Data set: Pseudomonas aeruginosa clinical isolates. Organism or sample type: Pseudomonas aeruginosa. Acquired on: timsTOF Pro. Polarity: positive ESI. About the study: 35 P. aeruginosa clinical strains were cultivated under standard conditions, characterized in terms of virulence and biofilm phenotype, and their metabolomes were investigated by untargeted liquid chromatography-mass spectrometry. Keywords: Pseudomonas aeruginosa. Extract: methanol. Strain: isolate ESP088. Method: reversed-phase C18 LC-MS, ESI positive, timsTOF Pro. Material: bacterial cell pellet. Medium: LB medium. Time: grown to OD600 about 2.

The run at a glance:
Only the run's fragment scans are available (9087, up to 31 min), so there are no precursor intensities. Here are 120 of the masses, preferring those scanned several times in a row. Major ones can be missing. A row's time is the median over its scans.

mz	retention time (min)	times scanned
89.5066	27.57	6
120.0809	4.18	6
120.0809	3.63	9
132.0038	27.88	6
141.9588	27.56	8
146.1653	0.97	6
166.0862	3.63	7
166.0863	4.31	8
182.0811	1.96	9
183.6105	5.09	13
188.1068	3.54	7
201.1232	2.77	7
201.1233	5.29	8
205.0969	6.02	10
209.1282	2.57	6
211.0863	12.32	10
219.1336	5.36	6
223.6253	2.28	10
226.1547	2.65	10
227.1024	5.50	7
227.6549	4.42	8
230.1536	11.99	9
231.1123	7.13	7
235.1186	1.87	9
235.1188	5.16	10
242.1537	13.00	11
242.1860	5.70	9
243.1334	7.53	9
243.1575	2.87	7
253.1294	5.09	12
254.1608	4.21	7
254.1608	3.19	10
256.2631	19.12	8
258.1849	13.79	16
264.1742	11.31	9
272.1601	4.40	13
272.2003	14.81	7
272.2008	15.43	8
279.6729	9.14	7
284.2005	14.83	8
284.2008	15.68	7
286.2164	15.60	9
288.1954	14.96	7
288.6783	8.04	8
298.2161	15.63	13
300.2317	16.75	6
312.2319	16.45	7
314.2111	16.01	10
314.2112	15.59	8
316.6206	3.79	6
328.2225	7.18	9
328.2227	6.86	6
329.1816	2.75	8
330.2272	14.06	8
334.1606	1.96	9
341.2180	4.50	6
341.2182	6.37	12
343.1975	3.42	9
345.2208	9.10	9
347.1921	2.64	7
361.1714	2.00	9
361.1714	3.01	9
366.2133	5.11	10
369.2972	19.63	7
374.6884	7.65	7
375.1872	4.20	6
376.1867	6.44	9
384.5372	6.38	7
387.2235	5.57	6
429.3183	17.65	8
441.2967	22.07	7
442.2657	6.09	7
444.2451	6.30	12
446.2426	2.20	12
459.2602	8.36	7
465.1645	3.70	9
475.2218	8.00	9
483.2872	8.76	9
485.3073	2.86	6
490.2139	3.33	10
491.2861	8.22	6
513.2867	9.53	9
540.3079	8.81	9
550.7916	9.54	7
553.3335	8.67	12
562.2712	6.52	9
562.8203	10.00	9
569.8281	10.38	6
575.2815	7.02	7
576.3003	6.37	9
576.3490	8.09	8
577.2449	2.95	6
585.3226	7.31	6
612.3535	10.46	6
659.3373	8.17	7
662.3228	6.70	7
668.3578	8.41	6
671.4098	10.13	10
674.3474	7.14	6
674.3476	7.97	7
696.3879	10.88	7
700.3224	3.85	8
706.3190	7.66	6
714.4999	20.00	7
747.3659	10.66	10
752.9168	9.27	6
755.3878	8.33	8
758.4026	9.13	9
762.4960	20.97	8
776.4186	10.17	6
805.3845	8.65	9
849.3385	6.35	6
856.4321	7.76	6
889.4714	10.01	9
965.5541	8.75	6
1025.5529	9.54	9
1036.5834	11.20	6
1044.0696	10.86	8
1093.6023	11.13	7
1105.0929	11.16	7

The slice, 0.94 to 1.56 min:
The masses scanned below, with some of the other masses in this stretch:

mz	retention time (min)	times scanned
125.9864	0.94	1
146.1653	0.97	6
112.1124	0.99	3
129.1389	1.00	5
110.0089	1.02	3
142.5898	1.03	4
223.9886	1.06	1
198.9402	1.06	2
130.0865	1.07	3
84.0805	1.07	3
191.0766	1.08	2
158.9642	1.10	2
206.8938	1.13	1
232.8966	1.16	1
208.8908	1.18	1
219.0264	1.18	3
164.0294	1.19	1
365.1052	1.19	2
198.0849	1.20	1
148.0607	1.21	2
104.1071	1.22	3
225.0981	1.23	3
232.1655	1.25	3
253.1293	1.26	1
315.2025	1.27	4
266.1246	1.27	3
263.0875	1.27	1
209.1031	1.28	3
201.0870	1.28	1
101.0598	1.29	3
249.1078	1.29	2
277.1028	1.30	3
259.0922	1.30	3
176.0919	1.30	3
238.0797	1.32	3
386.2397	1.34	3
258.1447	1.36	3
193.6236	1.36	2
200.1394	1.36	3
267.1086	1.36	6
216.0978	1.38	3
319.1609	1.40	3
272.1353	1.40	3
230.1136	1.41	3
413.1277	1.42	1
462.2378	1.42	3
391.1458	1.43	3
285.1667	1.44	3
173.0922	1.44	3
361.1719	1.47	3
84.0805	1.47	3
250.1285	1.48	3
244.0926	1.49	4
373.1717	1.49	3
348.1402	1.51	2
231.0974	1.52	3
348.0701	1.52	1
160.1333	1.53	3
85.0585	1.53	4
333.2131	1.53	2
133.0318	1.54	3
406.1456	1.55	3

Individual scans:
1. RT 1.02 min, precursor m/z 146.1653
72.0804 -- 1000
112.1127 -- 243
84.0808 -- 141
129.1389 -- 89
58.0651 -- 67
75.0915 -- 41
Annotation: [M+H]+ of spermidine (C7H19N3); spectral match. C(CN)CCNCCCN

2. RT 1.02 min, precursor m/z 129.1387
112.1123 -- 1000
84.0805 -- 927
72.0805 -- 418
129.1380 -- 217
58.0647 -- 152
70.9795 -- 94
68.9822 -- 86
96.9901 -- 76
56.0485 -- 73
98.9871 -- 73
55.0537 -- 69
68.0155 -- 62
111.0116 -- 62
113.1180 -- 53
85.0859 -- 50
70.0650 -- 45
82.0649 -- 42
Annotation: Comes out with scan 1, and the two masses fit one molecule, C7H19N3, as [M+H]+ there and [M+H-NH3]+ here. That would make the ion C7H17N2+.
Possible structures for C7H16N2 [M+H]+ (probability):
3-pyrrolidin-1-ylpropan-1-amine, NCCCN1CCCC1 0.38
not listed 0.62

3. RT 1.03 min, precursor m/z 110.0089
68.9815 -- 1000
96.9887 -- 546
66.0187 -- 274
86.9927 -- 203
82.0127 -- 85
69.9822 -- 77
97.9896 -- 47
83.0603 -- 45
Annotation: Probably not a sample metabolite as such: magnesium adduct ion, MgC3H4NO2+. (p = 0.73)

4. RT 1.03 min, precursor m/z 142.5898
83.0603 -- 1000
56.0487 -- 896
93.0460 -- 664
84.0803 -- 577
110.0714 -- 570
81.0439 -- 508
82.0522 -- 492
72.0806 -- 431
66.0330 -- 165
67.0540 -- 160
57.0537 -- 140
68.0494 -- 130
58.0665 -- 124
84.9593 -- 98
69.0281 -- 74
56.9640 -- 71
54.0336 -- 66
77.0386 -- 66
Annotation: No confident match or formula.

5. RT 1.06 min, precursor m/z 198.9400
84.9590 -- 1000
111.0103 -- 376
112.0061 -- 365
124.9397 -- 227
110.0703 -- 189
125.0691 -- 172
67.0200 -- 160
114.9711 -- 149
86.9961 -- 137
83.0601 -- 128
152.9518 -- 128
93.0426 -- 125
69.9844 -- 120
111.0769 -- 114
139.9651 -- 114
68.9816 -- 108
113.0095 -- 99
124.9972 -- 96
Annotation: Precursor loses C2H2O3 to 124.9397.

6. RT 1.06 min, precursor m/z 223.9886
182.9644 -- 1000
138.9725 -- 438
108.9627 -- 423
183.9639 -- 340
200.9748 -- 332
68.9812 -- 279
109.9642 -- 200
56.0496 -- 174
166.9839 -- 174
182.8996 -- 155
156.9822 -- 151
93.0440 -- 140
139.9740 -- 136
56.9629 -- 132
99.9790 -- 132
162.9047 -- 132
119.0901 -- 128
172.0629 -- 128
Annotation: Likely inorganic or metal-containing ion. (p = 0.65)

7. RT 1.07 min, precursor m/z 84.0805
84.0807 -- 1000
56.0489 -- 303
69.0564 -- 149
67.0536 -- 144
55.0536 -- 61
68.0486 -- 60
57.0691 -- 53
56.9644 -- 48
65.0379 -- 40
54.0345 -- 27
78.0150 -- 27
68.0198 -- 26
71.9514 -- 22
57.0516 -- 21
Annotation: Precursor loses NH3 to 67.0536, HCN to 57.0691, C2H4 to 56.0489. Likely formula C5H9N ([M+H]+, ion C5H10N+). A better scan would help confirm this. (p = 0.75).
Possible structures for C5H9N [M+H]+ (probability):
Pentanenitrile, CCCCC#N 0.19
1-Piperideine, C1=NCCCC1 0.09
2,3-dimethylcycloprop-2-en-1-amine, CC1=C(C)C1N 0.03
not listed 0.69

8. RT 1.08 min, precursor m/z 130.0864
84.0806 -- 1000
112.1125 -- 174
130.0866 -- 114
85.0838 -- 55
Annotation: Precursor loses CH2O2 to 84.0806. Likely formula C6H11NO2 ([M+H]+, ion C6H12NO2+). A better scan would help confirm this. (p = 0.91).
Possible structures for C6H11NO2 [M+H]+ (probability):
Pipecolic acid, O=C(O)C1CCCCN1 0.25
not listed 0.75

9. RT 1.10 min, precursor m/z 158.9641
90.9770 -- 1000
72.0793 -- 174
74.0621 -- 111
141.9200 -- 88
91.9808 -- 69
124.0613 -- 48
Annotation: Likely salt cluster ion. (p = 0.65)

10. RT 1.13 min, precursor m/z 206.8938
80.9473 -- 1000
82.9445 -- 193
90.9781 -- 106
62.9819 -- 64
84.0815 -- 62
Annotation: Likely inorganic or metal-containing ion. (p = 0.80)

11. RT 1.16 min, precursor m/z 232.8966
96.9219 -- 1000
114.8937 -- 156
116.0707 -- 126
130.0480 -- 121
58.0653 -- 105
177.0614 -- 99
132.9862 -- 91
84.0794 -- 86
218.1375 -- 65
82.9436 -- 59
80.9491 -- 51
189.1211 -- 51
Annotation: Likely inorganic or metal-containing ion. (p = 0.80)

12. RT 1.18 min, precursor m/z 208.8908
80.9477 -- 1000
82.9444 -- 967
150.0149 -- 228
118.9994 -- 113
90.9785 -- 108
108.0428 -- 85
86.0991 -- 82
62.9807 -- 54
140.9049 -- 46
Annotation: Likely inorganic or metal-containing ion. (p = 0.80)

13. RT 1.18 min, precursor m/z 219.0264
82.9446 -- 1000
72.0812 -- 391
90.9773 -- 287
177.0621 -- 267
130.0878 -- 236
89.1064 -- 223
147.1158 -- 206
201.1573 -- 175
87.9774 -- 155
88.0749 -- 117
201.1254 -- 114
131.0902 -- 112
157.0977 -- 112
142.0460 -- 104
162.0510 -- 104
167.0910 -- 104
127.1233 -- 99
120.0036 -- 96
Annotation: Unassigned.

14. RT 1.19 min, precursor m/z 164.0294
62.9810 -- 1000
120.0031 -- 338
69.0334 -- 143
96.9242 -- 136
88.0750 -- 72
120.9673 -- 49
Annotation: Unassigned.

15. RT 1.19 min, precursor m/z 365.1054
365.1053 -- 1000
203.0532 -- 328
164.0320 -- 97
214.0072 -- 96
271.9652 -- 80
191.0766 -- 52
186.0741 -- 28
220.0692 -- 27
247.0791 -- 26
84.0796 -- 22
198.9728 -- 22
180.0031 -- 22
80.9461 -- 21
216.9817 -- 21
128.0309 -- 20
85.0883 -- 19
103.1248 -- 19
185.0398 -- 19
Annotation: Ion formula C12H22NaO11+; adduct and structure open. (p = 0.99) Likely class: Organooxygen compounds.

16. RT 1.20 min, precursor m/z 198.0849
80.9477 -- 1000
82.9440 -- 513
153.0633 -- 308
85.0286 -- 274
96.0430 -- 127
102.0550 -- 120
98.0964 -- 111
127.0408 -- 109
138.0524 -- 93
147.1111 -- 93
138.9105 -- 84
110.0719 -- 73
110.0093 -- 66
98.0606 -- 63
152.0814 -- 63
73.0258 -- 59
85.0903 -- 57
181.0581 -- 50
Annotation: Precursor loses CH3NO to 153.0633. Ion formula C6H13N3NaO3+; adduct and structure open. A better scan would help confirm this. Much of the strong signal is not assigned to this ion.

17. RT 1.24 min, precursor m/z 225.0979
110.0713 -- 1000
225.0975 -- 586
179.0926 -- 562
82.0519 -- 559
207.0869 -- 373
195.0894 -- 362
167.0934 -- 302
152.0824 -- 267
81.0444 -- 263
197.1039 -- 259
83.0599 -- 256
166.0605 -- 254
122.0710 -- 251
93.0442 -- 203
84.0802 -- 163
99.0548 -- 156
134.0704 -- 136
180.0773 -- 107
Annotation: Likely formula C9H12N4O3 ([M+H]+, ion C9H13N4O3+). (p = 0.90).
Possible structures for C9H12N4O3 [M+H]+ (probability):
O=C1NC(Cc2cnc[nH]2)C(=O)NC1CO (in silico) 0.13
not listed 0.87

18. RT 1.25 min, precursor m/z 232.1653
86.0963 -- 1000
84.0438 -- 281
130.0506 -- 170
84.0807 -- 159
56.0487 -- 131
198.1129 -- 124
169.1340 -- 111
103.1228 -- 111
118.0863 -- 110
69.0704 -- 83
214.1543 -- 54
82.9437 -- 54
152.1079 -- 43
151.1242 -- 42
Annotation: Precursor loses C5H7NO3 to 103.1228. [M+H]+ of C10H21N3O3, probably 2-amino-5-(5-aminopentylamino)-5-oxopentanoic acid, NCCCCCNC(=O)CCC(N)C(=O)O. (p = 0.73). Likely class: Carboxylic acids and derivatives.
Possible structures for C10H21N3O3 [M+H]+ (probability):
2-amino-5-(5-aminopentylamino)-5-oxopentanoic acid, NCCCCCNC(=O)CCC(N)C(=O)O 0.73
not listed 0.27

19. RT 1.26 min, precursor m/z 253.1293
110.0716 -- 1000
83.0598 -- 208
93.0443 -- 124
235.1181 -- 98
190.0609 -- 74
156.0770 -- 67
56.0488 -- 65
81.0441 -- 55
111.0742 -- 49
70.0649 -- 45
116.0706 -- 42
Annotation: [M+H]+ of C11H16N4O3; a weak lead is Histidylproline, NC(Cc1c[nH]cn1)C(=O)N1CCCC1C(=O)O or something close to it. (p = 0.63). Likely class: Carboxylic acids and derivatives.
Possible structures for C11H16N4O3 [M+H]+ (probability):
Histidylproline, NC(Cc1c[nH]cn1)C(=O)N1CCCC1C(=O)O 0.42
Pro-His, O=C(O)C(Cc1cnc[nH]1)NC(=O)C1CCCN1 0.03
not listed 0.55

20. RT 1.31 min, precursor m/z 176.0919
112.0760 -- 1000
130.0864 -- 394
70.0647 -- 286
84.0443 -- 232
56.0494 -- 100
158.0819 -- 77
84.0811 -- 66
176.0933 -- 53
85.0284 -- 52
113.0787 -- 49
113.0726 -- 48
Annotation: Level 3: C7H13NO4 | [M+H]+ | CCNC(CCC(=O)O)C(=O)O or isomer

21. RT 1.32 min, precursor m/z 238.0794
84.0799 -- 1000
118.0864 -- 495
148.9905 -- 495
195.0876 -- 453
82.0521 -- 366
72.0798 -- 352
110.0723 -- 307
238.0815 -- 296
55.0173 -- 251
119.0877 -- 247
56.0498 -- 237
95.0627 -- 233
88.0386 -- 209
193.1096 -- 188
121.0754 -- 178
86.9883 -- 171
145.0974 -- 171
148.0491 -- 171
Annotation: Ion formula C8H13N3NaO4+; adduct and structure open. This ion alone may not settle the call. (p = 0.97)

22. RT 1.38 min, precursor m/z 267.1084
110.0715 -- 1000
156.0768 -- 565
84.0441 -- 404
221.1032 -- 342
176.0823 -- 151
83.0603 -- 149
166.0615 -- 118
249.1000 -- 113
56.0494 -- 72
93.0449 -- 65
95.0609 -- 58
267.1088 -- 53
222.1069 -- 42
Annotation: Ion formula C11H15N4O4+; adduct and structure open. (p = 1.00) Likely class: Carboxylic acids and derivatives.

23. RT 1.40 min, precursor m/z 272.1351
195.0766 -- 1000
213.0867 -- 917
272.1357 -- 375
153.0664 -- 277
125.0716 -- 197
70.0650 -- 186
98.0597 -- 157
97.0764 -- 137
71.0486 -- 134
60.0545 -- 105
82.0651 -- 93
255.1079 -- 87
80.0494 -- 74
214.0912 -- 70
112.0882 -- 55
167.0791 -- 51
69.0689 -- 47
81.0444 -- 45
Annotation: Likely formula C10H17N5O4 ([M+H]+, ion C10H18N5O4+). (p = 0.94). Likely class: Carboxylic acids and derivatives.
Possible structures for C10H17N5O4 [M+H]+ (probability):
cyclo(L-arginyl-aspartyl), N=C(N)NCCCC1NC(=O)C(CC(=O)O)NC1=O 0.39
not listed 0.61

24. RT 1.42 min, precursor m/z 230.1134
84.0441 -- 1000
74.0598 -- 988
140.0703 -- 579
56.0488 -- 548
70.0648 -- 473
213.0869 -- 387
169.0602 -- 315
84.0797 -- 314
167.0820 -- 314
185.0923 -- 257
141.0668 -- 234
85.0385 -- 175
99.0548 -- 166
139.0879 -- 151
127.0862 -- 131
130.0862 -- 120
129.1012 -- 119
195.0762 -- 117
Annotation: Ion formula C9H16N3O4+; adduct and structure open. (p = 0.96)

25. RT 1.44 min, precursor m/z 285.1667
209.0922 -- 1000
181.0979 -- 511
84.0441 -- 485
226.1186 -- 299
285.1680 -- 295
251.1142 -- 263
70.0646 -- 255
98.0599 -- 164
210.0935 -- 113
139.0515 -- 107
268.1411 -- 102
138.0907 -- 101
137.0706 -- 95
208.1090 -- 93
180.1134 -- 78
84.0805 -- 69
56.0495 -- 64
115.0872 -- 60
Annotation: Likely formula C11H20N6O3 ([M+H]+, ion C11H21N6O3+). (p = 0.84). Likely class: Carboxylic acids and derivatives.
Possible structures for C11H20N6O3 [M+H]+ (probability):
N=C(N)NCCCC1NC(=O)C(CCC(N)=O)NC1=O (in silico) 0.14
not listed 0.86

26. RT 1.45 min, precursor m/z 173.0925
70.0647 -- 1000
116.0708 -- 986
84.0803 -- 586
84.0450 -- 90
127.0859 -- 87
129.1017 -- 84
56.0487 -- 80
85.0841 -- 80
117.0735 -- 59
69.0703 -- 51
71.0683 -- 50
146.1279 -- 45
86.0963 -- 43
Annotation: Ion formula C7H13N2O3+; adduct and structure open. (p = 1.00) Likely class: Carboxylic acids and derivatives.

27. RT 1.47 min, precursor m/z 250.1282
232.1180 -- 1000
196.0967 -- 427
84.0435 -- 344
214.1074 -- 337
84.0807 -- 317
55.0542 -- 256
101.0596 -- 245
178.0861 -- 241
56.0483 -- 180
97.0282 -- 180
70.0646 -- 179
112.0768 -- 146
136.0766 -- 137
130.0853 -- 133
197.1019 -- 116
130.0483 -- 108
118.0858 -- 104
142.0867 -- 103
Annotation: Likely formula C10H19NO6 ([M+H]+, ion C10H20NO6+). (p = 0.92).
Possible structures for C10H19NO6 [M+H]+ (probability):
O=C(O)CCCCNCC1(O)OCC(O)C1O 0.27
O=C(O)CCCCNCC(=O)C(O)C(O)CO (in silico) 0.12
not listed 0.61

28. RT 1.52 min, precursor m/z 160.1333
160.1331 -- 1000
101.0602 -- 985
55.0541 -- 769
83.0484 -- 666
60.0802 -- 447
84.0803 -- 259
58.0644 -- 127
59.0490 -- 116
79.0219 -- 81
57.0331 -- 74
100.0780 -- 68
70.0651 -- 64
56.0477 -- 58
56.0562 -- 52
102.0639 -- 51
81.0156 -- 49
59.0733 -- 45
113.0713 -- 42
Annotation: Precursor loses C3H9N to 101.0602. Tentatively 5-Aminovaleric acid betaine, C[N+](C)(C)CCCCC(=O)[O-] (C8H18NO2, [M]+). (p = 0.66).
Possible structures for C8H17NO2 [M]+ (probability):
5-Aminovaleric acid betaine, C[N+](C)(C)CCCCC(=O)[O-] 0.66
4-aminovaleric acid betaine, CC(CCC(=O)[O-])[N+](C)(C)C 0.05
not listed 0.29

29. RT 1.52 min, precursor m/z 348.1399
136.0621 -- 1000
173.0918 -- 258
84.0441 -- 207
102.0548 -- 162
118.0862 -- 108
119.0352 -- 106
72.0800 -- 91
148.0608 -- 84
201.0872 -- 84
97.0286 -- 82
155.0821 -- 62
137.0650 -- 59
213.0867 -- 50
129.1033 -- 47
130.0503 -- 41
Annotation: Ion formula C13H22N3O8+; adduct and structure open. A better scan would help confirm this.

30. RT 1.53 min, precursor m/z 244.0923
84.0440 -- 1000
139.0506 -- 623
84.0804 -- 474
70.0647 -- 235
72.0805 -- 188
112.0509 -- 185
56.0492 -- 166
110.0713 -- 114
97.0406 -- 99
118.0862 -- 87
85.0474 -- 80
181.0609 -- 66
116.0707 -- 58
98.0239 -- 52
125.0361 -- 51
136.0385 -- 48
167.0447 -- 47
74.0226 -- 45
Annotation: Ion formula C9H14N3O5+; adduct and structure open. (p = 0.96)

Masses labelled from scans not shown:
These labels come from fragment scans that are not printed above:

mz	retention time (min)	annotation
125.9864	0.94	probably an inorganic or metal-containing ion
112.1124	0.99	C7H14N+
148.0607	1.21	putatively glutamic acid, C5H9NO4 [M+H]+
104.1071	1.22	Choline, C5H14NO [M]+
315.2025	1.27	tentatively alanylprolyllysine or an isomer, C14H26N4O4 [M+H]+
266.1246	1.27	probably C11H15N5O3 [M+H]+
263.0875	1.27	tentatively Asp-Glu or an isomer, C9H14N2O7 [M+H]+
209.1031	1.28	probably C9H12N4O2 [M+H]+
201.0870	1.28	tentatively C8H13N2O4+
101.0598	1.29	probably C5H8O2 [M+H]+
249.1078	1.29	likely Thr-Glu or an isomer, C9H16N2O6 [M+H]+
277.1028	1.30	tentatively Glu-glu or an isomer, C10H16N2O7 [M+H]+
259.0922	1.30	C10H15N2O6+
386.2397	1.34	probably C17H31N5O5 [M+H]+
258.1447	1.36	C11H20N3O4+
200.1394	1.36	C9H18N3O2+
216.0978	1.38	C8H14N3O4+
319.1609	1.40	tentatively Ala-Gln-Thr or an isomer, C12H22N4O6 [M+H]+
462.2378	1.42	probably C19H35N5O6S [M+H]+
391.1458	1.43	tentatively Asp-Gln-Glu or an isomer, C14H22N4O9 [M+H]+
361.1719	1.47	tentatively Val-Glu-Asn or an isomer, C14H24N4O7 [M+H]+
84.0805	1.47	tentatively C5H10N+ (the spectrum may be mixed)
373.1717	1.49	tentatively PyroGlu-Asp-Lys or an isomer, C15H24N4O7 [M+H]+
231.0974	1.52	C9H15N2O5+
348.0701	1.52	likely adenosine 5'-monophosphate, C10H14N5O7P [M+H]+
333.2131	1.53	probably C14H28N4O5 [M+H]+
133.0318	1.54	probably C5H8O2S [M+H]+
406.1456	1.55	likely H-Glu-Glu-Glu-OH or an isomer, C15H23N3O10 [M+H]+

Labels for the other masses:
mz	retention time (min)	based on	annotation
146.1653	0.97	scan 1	putatively spermidine, C7H19N3 [M+H]+
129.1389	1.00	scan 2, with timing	probably [M+H-NH3]+ of the molecule that gives 146.1653 (putatively spermidine)
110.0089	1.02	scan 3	probably a magnesium adduct ion
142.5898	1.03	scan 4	unknown
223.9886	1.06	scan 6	probably an inorganic or metal-containing ion
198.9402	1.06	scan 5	unknown
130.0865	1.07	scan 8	probably C6H11NO2 [M+H]+
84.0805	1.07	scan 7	probably C5H9N [M+H]+
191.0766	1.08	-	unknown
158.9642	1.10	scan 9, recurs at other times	probably a salt cluster ion (perhaps background, or a peak's tail)
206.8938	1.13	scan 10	probably an inorganic or metal-containing ion
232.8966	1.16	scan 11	probably an inorganic or metal-containing ion
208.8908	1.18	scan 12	probably an inorganic or metal-containing ion
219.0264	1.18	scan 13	unknown
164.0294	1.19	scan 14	unknown
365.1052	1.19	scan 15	C12H22NaO11+
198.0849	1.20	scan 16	probably C6H13N3NaO3+ (the spectrum may be mixed)
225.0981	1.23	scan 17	probably C9H12N4O3 [M+H]+
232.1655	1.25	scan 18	likely 2-amino-5-(5-aminopentylamino)-5-oxopentanoic acid, C10H21N3O3 [M+H]+
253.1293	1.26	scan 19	tentatively Histidylproline or an isomer, C11H16N4O3 [M+H]+
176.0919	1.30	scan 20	tentatively CCNC(CCC(=O)O)C(=O)O or an isomer, C7H13NO4 [M+H]+
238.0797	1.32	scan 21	probably C8H13N3NaO4+
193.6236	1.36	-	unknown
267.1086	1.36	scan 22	C11H15N4O4+
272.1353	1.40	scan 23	probably C10H17N5O4 [M+H]+
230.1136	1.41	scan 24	C9H16N3O4+
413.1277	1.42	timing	probably [M+Na]+ of the molecule that gives 391.1458 (tentatively Asp-Gln-Glu or an isomer)
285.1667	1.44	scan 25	probably C11H20N6O3 [M+H]+
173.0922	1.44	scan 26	C7H13N2O3+
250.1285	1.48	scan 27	probably C10H19NO6 [M+H]+
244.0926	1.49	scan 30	C9H14N3O5+
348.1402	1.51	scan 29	probably C13H22N3O8+
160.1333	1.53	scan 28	tentatively 5-Aminovaleric acid betaine, C8H18NO2 [M]+
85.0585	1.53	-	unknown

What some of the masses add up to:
- At 0.97 min, 2 masses probably come from one molecule, putatively spermidine (C7H19N3): 146.1653 [M+H]+ and 129.1389 [M+H-NH3]+.
- At 1.43 min, 2 masses probably come from one molecule, tentatively Asp-Gln-Glu or an isomer (C14H22N4O9): 391.1458 [M+H]+ and 413.1277 [M+Na]+.